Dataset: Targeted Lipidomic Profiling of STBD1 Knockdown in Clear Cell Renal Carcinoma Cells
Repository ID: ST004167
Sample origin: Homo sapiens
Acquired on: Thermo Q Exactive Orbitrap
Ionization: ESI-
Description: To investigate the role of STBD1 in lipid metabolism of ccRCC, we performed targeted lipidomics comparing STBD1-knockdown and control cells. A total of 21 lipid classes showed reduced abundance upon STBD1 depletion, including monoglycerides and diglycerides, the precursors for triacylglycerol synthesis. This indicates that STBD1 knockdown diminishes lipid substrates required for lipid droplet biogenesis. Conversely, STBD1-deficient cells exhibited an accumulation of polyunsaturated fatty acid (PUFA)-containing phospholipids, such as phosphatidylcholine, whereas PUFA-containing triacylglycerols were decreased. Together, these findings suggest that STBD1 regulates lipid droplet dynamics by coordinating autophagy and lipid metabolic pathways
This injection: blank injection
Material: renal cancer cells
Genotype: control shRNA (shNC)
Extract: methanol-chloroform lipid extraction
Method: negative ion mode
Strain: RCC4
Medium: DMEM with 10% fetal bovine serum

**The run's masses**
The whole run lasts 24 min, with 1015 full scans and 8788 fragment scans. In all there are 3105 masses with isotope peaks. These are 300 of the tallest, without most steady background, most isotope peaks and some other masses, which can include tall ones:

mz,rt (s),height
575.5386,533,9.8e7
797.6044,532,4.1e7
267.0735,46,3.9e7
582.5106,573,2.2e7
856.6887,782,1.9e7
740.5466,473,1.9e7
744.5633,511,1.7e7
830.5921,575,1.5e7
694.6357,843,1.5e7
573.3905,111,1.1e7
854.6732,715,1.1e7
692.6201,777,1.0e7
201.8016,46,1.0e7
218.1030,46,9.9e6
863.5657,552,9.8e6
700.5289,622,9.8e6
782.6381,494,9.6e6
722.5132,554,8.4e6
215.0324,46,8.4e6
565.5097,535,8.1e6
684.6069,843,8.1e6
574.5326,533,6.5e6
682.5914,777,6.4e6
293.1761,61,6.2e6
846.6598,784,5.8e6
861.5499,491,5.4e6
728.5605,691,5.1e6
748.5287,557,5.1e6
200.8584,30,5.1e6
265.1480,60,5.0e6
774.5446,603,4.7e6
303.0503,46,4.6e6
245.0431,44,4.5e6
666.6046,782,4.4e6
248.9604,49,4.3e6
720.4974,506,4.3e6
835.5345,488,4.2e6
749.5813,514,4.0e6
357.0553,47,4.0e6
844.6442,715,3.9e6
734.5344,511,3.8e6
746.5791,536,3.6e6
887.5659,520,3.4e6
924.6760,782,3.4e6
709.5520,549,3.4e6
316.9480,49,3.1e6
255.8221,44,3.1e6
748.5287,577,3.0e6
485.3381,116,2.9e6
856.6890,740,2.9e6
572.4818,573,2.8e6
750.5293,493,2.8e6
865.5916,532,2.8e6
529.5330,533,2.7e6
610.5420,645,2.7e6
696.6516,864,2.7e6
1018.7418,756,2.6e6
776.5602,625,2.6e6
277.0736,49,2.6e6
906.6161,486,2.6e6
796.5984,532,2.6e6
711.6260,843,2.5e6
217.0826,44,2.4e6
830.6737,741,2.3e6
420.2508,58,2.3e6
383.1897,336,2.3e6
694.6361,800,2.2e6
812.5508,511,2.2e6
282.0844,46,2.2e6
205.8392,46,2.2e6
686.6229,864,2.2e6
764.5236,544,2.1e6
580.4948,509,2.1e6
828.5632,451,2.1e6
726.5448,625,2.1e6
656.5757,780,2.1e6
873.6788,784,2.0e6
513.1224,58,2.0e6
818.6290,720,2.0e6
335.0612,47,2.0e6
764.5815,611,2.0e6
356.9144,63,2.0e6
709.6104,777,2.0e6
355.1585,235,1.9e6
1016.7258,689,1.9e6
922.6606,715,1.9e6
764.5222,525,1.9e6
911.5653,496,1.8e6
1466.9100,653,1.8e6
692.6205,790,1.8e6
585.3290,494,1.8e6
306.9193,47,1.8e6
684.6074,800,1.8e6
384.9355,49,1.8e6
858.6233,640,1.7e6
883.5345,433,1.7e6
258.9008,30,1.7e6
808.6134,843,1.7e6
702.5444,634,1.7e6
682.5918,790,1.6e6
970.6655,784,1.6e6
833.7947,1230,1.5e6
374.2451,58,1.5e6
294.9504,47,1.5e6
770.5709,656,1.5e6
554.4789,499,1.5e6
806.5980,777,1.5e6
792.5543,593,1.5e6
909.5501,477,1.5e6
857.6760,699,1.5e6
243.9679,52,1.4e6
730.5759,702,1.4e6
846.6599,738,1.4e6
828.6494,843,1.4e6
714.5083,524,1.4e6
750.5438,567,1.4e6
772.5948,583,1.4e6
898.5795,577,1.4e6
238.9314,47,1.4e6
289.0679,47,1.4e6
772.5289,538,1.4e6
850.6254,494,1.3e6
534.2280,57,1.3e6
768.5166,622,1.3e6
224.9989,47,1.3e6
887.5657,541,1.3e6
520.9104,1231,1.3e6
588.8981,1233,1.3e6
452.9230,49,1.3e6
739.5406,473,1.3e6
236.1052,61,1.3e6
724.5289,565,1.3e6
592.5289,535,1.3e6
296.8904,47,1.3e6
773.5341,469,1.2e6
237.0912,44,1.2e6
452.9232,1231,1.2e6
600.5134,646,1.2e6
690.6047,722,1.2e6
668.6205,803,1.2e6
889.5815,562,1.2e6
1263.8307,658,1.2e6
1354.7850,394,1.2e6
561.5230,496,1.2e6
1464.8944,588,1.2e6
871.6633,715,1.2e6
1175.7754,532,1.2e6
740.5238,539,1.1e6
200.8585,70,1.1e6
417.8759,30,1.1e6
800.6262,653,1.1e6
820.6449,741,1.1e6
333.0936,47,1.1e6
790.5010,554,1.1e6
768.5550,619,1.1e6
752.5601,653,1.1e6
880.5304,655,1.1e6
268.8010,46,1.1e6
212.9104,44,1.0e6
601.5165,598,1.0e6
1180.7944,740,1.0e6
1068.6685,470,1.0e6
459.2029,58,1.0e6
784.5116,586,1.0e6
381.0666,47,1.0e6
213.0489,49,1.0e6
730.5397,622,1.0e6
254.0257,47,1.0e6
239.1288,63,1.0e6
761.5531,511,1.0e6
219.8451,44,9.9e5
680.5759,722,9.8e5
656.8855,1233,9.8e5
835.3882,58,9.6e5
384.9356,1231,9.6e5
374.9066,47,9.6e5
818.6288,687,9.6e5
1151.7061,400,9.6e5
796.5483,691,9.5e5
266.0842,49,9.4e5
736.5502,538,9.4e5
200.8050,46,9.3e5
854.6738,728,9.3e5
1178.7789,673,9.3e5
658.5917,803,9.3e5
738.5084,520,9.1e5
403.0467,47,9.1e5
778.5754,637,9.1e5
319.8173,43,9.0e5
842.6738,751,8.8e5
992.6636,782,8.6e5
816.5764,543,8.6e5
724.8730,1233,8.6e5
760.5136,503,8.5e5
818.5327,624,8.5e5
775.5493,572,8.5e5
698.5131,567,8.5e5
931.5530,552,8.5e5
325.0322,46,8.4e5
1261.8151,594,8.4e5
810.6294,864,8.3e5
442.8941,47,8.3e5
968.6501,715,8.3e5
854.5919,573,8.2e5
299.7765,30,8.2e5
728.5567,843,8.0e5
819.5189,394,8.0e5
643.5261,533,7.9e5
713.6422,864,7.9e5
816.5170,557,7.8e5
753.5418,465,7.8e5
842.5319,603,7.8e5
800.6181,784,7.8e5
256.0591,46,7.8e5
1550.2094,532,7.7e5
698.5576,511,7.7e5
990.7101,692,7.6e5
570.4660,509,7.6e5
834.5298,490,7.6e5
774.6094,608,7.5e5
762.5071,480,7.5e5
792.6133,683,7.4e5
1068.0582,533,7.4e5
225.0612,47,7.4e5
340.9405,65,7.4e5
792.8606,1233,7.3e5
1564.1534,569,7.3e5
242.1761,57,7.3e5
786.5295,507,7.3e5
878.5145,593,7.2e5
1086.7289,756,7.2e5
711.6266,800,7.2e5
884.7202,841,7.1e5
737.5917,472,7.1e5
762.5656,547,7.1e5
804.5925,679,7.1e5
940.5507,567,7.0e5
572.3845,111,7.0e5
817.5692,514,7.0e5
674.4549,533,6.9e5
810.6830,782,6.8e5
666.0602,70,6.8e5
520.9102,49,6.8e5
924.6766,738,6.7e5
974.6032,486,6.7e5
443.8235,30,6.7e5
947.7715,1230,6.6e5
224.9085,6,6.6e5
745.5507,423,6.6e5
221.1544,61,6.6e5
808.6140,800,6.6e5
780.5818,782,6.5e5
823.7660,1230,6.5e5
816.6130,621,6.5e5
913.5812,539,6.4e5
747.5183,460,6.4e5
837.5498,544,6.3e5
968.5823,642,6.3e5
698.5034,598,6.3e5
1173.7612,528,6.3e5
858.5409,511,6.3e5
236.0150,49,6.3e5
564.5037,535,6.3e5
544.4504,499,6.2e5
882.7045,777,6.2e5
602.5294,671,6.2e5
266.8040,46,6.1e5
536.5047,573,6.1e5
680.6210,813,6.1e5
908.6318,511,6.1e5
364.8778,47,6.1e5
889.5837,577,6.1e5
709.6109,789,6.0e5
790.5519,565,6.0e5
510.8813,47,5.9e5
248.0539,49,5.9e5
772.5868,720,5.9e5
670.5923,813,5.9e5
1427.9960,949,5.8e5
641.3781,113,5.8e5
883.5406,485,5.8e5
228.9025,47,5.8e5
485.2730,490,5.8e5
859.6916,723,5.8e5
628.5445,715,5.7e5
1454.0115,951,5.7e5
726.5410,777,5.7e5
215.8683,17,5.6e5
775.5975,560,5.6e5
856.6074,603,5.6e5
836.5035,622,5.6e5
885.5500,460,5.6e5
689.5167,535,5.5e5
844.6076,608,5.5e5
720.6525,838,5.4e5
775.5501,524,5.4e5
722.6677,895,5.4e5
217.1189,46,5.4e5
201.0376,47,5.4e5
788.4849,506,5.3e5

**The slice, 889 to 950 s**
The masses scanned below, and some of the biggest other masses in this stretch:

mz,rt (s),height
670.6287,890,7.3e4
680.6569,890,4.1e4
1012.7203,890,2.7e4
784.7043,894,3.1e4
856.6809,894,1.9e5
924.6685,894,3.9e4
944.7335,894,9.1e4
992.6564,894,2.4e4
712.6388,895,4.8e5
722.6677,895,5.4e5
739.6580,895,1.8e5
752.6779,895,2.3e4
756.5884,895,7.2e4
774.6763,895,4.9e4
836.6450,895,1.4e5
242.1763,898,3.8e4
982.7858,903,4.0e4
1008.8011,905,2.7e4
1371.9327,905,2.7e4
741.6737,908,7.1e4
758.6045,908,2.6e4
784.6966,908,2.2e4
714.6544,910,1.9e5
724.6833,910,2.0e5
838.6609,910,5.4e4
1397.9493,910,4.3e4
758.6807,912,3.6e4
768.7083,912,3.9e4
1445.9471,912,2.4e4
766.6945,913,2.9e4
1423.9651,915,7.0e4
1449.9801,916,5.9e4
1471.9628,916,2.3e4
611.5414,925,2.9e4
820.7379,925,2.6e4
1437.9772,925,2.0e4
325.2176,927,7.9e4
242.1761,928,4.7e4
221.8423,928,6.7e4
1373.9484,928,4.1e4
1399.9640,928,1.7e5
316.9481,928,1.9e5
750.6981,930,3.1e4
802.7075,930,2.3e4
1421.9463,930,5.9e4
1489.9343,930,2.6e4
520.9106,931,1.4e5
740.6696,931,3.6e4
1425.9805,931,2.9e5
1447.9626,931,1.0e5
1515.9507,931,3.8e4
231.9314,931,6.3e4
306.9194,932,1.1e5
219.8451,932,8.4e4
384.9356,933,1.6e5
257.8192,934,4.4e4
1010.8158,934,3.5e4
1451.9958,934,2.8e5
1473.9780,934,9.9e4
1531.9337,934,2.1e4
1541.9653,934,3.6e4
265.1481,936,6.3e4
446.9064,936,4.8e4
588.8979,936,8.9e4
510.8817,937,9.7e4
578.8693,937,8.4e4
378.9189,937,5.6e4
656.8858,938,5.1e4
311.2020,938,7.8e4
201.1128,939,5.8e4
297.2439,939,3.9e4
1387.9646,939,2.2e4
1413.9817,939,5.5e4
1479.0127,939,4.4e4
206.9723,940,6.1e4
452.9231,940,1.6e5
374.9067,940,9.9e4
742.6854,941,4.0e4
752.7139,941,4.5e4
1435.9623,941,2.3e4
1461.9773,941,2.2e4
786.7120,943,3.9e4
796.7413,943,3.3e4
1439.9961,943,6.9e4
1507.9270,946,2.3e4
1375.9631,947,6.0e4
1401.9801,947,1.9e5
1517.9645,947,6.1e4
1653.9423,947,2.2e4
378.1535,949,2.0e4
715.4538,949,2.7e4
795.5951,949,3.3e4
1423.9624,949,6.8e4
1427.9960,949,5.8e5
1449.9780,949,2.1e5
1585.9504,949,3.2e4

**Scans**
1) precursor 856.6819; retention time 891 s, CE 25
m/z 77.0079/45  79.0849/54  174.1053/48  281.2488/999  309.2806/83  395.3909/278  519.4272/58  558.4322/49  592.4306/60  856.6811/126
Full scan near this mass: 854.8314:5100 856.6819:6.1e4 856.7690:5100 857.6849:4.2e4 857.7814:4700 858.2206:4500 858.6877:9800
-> Lipid PE 44:1 (C49H96NO8P, [M-H]-); chains and positions are not fixed.
Peaks:
  m/z 856.6811 precursor
  m/z 309.2806 C20H37O2-
  m/z 281.2488 C18H33O2-

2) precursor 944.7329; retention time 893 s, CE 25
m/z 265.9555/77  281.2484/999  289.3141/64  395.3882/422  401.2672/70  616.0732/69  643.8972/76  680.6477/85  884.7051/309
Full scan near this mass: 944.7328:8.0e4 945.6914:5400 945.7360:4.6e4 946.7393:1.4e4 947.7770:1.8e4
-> C53H103NO10P-; most likely C52H102NO8P as [M+HCOO]-. No structure assigned. Likely class: Glycerophospholipids.
Peaks:
  m/z 401.2672 C18H42O7P-
  m/z 395.3882 C26H51O2-
  m/z 281.2484 C18H33O2-

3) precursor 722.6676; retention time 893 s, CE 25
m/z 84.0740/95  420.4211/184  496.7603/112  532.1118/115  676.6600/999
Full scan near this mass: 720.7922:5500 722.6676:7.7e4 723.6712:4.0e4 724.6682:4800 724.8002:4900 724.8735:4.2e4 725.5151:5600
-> Ion formula C45H88NO5-; adduct and structure open. Likely class: Sphingolipids.
Peaks:
  m/z 676.6600 C44H86NO3- (CH2O2 lost)
  m/z 420.4211 C28H54NO-

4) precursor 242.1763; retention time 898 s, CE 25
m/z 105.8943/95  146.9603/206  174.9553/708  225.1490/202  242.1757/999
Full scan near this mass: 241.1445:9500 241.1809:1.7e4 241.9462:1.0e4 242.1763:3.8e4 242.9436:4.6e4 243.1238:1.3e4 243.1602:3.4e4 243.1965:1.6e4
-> Ion formula probably C13H24NO3-. This spectrum alone may not be enough to confirm it.

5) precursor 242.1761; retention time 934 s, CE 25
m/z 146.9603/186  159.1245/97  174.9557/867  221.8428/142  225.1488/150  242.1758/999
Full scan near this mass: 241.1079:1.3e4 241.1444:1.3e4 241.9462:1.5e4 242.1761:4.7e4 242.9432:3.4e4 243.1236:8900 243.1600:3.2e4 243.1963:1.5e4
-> Ion formula probably C13H24NO3-. This spectrum alone may not be enough to confirm it. Some main peaks are unassigned, so the spectrum may be mixed.

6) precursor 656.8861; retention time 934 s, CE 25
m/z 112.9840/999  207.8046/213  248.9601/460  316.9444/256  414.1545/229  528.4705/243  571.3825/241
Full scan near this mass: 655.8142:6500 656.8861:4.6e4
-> Likely salt cluster ion: C10O10F15Na4-.

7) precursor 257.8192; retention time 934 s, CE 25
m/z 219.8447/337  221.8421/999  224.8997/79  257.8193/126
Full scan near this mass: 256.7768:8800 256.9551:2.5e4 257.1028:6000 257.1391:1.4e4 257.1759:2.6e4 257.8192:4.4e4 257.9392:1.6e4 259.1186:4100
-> Reads as inorganic or metal-containing ion. This scan alone may not settle the call.

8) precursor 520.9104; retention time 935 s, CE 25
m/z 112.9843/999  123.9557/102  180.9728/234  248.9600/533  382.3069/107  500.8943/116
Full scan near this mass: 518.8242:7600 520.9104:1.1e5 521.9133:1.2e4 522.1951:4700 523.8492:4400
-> Reads as inorganic or metal-containing ion.

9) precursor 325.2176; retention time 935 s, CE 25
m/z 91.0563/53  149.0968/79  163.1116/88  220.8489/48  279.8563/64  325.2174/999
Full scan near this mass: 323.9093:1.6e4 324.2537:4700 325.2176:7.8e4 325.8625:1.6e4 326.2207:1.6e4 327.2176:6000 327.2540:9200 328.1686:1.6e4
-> Ion formula C22H29O2-; adduct and structure open. This scan alone may not settle the call.

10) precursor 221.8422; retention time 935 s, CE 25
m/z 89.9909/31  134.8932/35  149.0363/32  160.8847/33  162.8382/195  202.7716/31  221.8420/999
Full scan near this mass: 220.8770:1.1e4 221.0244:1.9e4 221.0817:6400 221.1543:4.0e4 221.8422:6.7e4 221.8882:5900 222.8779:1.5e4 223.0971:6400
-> Reads as inorganic or metal-containing ion.

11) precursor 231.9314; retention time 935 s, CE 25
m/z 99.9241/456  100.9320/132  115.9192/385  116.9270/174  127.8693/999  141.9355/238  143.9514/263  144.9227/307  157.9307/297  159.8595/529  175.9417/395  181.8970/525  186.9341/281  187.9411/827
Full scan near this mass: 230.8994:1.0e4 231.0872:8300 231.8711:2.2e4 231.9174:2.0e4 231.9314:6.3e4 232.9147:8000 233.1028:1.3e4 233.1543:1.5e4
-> Reads as inorganic or metal-containing ion.

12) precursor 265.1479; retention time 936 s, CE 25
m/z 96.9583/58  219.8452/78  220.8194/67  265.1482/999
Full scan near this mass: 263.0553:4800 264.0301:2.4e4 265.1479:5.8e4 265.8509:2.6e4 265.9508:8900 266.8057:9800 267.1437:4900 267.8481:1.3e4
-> Reads as inorganic or metal-containing ion.

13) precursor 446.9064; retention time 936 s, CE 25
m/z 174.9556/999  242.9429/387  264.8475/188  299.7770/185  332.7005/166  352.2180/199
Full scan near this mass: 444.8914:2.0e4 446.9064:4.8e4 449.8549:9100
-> Reads as inorganic or metal-containing ion.

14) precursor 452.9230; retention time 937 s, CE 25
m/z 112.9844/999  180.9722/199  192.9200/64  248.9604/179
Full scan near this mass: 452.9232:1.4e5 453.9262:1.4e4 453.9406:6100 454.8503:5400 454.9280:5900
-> Reads as inorganic or metal-containing ion.

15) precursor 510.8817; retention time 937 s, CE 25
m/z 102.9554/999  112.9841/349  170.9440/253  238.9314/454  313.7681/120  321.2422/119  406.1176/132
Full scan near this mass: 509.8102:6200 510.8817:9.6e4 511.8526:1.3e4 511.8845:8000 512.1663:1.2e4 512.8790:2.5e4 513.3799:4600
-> Reads as inorganic or metal-containing ion.

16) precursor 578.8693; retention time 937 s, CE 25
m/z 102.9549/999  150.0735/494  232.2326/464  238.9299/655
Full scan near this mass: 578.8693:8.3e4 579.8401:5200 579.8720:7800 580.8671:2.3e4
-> Reads as inorganic or metal-containing ion. This scan alone may not settle the call.

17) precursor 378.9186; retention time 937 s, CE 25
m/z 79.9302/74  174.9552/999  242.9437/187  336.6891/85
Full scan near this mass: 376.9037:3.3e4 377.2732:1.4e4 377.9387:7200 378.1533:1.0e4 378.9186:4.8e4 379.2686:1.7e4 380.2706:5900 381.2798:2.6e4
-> Reads as inorganic or metal-containing ion.

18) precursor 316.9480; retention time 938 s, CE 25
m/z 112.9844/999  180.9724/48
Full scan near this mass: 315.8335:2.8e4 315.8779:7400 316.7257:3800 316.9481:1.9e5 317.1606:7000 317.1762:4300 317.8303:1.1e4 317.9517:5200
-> Reads as inorganic or metal-containing ion.

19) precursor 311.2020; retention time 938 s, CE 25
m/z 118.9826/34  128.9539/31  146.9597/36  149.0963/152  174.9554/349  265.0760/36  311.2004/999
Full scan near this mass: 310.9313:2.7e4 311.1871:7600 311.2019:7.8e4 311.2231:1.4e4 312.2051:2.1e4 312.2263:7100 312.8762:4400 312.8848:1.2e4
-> Ion formula probably C21H27O2-.

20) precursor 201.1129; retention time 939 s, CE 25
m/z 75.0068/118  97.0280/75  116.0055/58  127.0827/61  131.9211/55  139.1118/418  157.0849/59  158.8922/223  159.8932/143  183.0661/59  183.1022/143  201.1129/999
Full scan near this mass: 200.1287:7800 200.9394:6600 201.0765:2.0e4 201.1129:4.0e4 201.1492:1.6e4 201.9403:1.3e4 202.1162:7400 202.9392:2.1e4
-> Ion formula probably C10H17O4-. This scan alone may not settle the call. The spectrum may be mixed.

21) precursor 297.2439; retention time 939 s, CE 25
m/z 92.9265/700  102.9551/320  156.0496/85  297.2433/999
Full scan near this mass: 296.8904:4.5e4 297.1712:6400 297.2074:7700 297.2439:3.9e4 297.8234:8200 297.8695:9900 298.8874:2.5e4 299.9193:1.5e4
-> Ion formula C18H33O3-; adduct and structure open. This scan alone may not settle the call. Some main peaks are unassigned, so the spectrum may be mixed. The spectrum may be mixed.

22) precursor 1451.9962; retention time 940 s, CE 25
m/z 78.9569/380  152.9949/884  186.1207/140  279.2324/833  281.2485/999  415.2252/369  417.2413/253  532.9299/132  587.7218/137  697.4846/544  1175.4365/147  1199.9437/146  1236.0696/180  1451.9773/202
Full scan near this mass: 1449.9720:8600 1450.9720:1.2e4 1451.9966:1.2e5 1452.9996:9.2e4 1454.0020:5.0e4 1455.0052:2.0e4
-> Ion formula probably C81H145O17P2-.
Peaks:
  m/z 417.2413 C21H38O6P-
  m/z 415.2252 C21H36O6P-
  m/z 281.2485 C18H33O2-
  m/z 279.2324 C18H31O2-
  m/z 152.9949 C3H6O5P-

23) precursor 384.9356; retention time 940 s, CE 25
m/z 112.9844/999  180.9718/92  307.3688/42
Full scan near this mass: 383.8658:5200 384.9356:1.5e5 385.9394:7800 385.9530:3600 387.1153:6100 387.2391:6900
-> Likely salt cluster ion: C6O6F9Na2-.

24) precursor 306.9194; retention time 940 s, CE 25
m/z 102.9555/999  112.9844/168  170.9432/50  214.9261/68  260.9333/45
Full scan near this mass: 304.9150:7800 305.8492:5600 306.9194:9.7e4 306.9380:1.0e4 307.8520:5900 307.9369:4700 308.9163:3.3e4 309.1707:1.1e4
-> Reads as inorganic or metal-containing ion.

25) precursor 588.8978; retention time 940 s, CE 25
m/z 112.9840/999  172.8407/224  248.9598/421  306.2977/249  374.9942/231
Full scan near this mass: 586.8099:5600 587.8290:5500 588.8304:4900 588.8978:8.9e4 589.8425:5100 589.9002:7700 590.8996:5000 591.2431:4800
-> Reads as inorganic or metal-containing ion.

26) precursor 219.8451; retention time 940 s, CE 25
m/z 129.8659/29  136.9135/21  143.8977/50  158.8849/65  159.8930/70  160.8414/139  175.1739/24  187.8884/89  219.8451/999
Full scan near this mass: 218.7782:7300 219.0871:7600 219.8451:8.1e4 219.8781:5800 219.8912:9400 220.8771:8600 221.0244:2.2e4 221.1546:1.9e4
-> Reads as inorganic or metal-containing ion.

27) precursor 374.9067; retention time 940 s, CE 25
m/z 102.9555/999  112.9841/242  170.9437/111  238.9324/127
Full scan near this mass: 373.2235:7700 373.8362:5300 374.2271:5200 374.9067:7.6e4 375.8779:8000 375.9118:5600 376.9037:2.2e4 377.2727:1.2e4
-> Likely salt cluster ion: C5H5O10ClNa5-.

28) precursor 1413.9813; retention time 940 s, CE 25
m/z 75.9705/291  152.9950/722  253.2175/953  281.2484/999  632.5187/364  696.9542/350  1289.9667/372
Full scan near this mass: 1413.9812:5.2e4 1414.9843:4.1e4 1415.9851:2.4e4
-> A weak lead: CL 69:4, C78H144O17P2, [M-H]-.
Peaks:
  m/z 1289.9667 C72H139O14P2- (C6H4O3 lost)
  m/z 281.2484 C18H33O2-
  m/z 253.2175 C16H29O2-
  m/z 152.9950 C3H6O5P-

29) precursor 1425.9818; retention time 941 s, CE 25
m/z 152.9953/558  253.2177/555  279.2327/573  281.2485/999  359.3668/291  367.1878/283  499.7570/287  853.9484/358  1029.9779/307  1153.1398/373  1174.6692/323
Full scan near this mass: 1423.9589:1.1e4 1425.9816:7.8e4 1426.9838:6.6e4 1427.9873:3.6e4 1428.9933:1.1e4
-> C79H143O17P2-; most likely C79H144O17P2 as [M-H]-. No structure assigned.
Peaks:
  m/z 1029.9779 C67H129O6-
  m/z 281.2485 C18H33O2-
  m/z 279.2327 C18H31O2-
  m/z 253.2177 C16H29O2-
  m/z 152.9953 C3H6O5P-

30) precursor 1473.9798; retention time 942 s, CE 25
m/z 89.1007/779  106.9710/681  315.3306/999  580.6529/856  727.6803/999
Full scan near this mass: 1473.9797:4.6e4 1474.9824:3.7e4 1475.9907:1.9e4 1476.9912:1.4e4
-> Ion formula probably C81H144NaO17P2-. Another ion of the same compound would help confirm this. Some main peaks are unassigned, so the spectrum may be mixed.

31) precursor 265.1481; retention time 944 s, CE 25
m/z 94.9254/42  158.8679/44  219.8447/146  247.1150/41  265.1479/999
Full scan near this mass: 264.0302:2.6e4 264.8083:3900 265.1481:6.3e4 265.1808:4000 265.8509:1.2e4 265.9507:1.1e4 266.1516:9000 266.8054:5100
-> Reads as inorganic or metal-containing ion. This scan alone may not settle the call.

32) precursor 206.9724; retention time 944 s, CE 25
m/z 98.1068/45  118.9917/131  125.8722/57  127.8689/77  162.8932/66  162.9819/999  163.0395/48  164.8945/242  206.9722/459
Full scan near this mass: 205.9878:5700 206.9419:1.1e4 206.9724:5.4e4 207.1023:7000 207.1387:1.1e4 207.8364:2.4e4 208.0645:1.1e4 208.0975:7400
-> Reads as inorganic or metal-containing ion.

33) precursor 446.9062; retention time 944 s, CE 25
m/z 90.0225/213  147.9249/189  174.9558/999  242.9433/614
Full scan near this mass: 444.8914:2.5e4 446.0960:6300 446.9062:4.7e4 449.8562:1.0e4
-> Reads as inorganic or metal-containing ion.

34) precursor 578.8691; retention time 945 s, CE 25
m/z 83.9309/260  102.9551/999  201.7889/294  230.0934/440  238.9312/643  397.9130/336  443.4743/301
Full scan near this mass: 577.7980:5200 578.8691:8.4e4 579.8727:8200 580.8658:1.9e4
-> Reads as inorganic or metal-containing ion.

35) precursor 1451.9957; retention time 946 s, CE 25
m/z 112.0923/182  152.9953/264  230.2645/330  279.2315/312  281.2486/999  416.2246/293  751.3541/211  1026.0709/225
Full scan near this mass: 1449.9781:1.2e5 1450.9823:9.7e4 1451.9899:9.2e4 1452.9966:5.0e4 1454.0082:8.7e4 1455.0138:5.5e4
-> C81H145O17P2-; most likely C81H146O17P2 as [M-H]-. No structure assigned.
Peaks:
  m/z 1026.0709 C74H137-
  m/z 416.2246 C21H38O4P2-•
  m/z 281.2486 C18H33O2-
  m/z 152.9953 C3H6O5P-

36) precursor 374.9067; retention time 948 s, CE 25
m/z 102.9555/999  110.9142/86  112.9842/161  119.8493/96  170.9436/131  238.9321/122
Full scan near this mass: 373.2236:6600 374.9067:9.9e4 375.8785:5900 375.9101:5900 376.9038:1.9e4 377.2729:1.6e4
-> Likely salt cluster ion: C5H5O10ClNa5-.

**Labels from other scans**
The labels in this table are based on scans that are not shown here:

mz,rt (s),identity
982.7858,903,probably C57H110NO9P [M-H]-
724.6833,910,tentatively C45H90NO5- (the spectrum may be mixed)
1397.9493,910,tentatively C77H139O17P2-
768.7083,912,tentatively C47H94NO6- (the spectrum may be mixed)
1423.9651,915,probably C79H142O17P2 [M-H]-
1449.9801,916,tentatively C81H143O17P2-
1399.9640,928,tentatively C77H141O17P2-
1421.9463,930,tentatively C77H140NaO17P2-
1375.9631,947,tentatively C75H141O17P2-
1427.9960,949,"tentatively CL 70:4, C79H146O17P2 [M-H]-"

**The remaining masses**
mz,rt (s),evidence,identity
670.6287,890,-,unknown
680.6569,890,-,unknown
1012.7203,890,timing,probably [M+HCOO+HCOONa]- of the molecule that gives 944.7335 (C52H102NO8P)
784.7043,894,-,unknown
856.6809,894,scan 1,"PE 44:1, C49H96NO8P [M-H]-"
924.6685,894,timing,probably [M-H+HCOONa]- of the molecule that gives 856.6809 (PE 44:1)
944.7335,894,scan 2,probably C52H102NO8P [M+HCOO]-
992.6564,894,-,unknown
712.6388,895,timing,probably [M+Cl]- of the molecule that gives 722.6677 (C44H87NO3)
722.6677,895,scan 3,"C45H88NO5-, which with 712.6388 and 739.6580 fits [M+HCOO]- of C44H87NO3"
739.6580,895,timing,probably [M+NO3]- of the molecule that gives 722.6677 (C44H87NO3)
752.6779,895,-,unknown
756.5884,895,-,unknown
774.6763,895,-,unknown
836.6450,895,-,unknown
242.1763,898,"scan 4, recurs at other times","tentatively C13H24NO3- (perhaps background, or a peak's tail)"
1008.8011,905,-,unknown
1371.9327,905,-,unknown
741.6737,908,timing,probably [M+NO3]- of the molecule that gives 724.6833 (tentatively C44H89NO3)
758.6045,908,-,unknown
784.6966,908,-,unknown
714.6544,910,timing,probably [M+Cl]- of the molecule that gives 724.6833 (tentatively C44H89NO3)
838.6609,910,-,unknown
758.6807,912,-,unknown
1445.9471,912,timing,probably [M+Na-2H]- of the molecule that gives 1423.9651 (C79H142O17P2)
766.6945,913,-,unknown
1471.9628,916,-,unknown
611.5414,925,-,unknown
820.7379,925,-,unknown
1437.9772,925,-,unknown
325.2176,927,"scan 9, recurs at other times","probably C22H29O2- (perhaps background, or a peak's tail)"
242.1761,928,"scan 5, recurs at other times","tentatively C13H24NO3- (the spectrum may be mixed) (perhaps background, or a peak's tail)"
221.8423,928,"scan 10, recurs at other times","probably an inorganic or metal-containing ion (perhaps background, or a peak's tail)"
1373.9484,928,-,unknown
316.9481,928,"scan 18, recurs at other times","probably an inorganic or metal-containing ion (perhaps background, or a peak's tail)"
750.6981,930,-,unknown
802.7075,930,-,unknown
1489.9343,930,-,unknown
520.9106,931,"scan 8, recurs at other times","probably an inorganic or metal-containing ion (perhaps background, or a peak's tail)"
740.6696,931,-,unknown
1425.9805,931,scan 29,probably C79H144O17P2 [M-H]-
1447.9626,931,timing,probably [M+Na-2H]- of the molecule that gives 1425.9805 (C79H144O17P2)
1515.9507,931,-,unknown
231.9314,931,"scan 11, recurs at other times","probably an inorganic or metal-containing ion (perhaps background, or a peak's tail)"
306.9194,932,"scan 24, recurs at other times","probably an inorganic or metal-containing ion (perhaps background, or a peak's tail)"
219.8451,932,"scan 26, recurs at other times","probably an inorganic or metal-containing ion (perhaps background, or a peak's tail)"
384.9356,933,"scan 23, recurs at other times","probably a salt cluster ion (perhaps background, or a peak's tail)"
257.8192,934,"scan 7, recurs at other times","probably an inorganic or metal-containing ion (perhaps background, or a peak's tail)"
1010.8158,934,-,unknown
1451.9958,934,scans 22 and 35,probably C81H146O17P2 [M-H]-
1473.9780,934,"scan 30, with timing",probably [M+Na-2H]- of the molecule that gives 1451.9958 (C81H146O17P2)
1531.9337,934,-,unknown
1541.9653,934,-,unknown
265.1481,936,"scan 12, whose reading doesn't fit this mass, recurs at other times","unknown (perhaps background, or a peak's tail)"
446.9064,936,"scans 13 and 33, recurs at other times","probably an inorganic or metal-containing ion (perhaps background, or a peak's tail)"
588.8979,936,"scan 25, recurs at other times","probably an inorganic or metal-containing ion (perhaps background, or a peak's tail)"
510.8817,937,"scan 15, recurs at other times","probably an inorganic or metal-containing ion (perhaps background, or a peak's tail)"
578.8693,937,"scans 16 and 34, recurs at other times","probably an inorganic or metal-containing ion (perhaps background, or a peak's tail)"
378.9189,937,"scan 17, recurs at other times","probably an inorganic or metal-containing ion (perhaps background, or a peak's tail)"
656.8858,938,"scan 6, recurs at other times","probably a salt cluster ion (perhaps background, or a peak's tail)"
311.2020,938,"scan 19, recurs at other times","tentatively C21H27O2- (perhaps background, or a peak's tail)"
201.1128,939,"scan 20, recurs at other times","tentatively C10H17O4- (the spectrum may be mixed) (perhaps background, or a peak's tail)"
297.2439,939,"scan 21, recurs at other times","probably C18H33O3- (the spectrum may be mixed) (perhaps background, or a peak's tail)"
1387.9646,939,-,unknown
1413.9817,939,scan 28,"tentatively CL 69:4, C78H144O17P2 [M-H]-"
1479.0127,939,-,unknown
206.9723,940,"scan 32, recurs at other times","probably an inorganic or metal-containing ion (perhaps background, or a peak's tail)"
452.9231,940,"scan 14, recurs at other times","probably an inorganic or metal-containing ion (perhaps background, or a peak's tail)"
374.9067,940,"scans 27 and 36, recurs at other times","probably a salt cluster ion (perhaps background, or a peak's tail)"
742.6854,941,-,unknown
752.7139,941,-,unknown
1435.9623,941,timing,probably [M+Na-2H]- of the molecule that gives 1413.9817 (tentatively CL 69:4)
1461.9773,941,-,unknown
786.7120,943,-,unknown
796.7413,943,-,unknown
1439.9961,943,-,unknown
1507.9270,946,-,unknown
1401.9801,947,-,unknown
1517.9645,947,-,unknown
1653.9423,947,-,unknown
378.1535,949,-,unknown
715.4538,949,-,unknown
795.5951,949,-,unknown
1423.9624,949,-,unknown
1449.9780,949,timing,probably [M+Na-2H]- of the molecule that gives 1427.9960 (tentatively CL 70:4)
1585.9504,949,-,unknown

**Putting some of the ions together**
- At 894 s, 2 masses probably come from one molecule, PE 44:1 (C49H96NO8P): 856.6809 [M-H]- and 924.6685 [M-H+HCOONa]-.
- At 894 s, 2 masses probably come from one molecule, C52H102NO8P: 944.7335 [M+HCOO]- and 1012.7203 [M+HCOO+HCOONa]-.
- At 895 s, 3 masses probably come from one molecule, C44H87NO3: 722.6677 [M+HCOO]-, 712.6388 [M+Cl]- and 739.6580 [M+NO3]-.
- At 910 s, 3 masses probably come from one molecule, C44H89NO3: 724.6833 [M+HCOO]-, 714.6544 [M+Cl]- and 741.6737 [M+NO3]-.
- At 915 s, 2 masses probably come from one molecule, C79H142O17P2: 1423.9651 [M-H]- and 1445.9471 [M+Na-2H]-.
- At 931 s, 2 masses probably come from one molecule, C79H144O17P2: 1425.9805 [M-H]- and 1447.9626 [M+Na-2H]-.
- At 934 s, 2 masses probably come from one molecule, C81H146O17P2: 1451.9958 [M-H]- and 1473.9780 [M+Na-2H]-.
- At 939 s, 2 masses probably come from one molecule, tentatively CL 69:4 (C78H144O17P2): 1413.9817 [M-H]- and 1435.9623 [M+Na-2H]-.
- At 949 s, 2 masses probably come from one molecule, tentatively CL 70:4 (C79H146O17P2): 1427.9960 [M-H]- and 1449.9780 [M+Na-2H]-.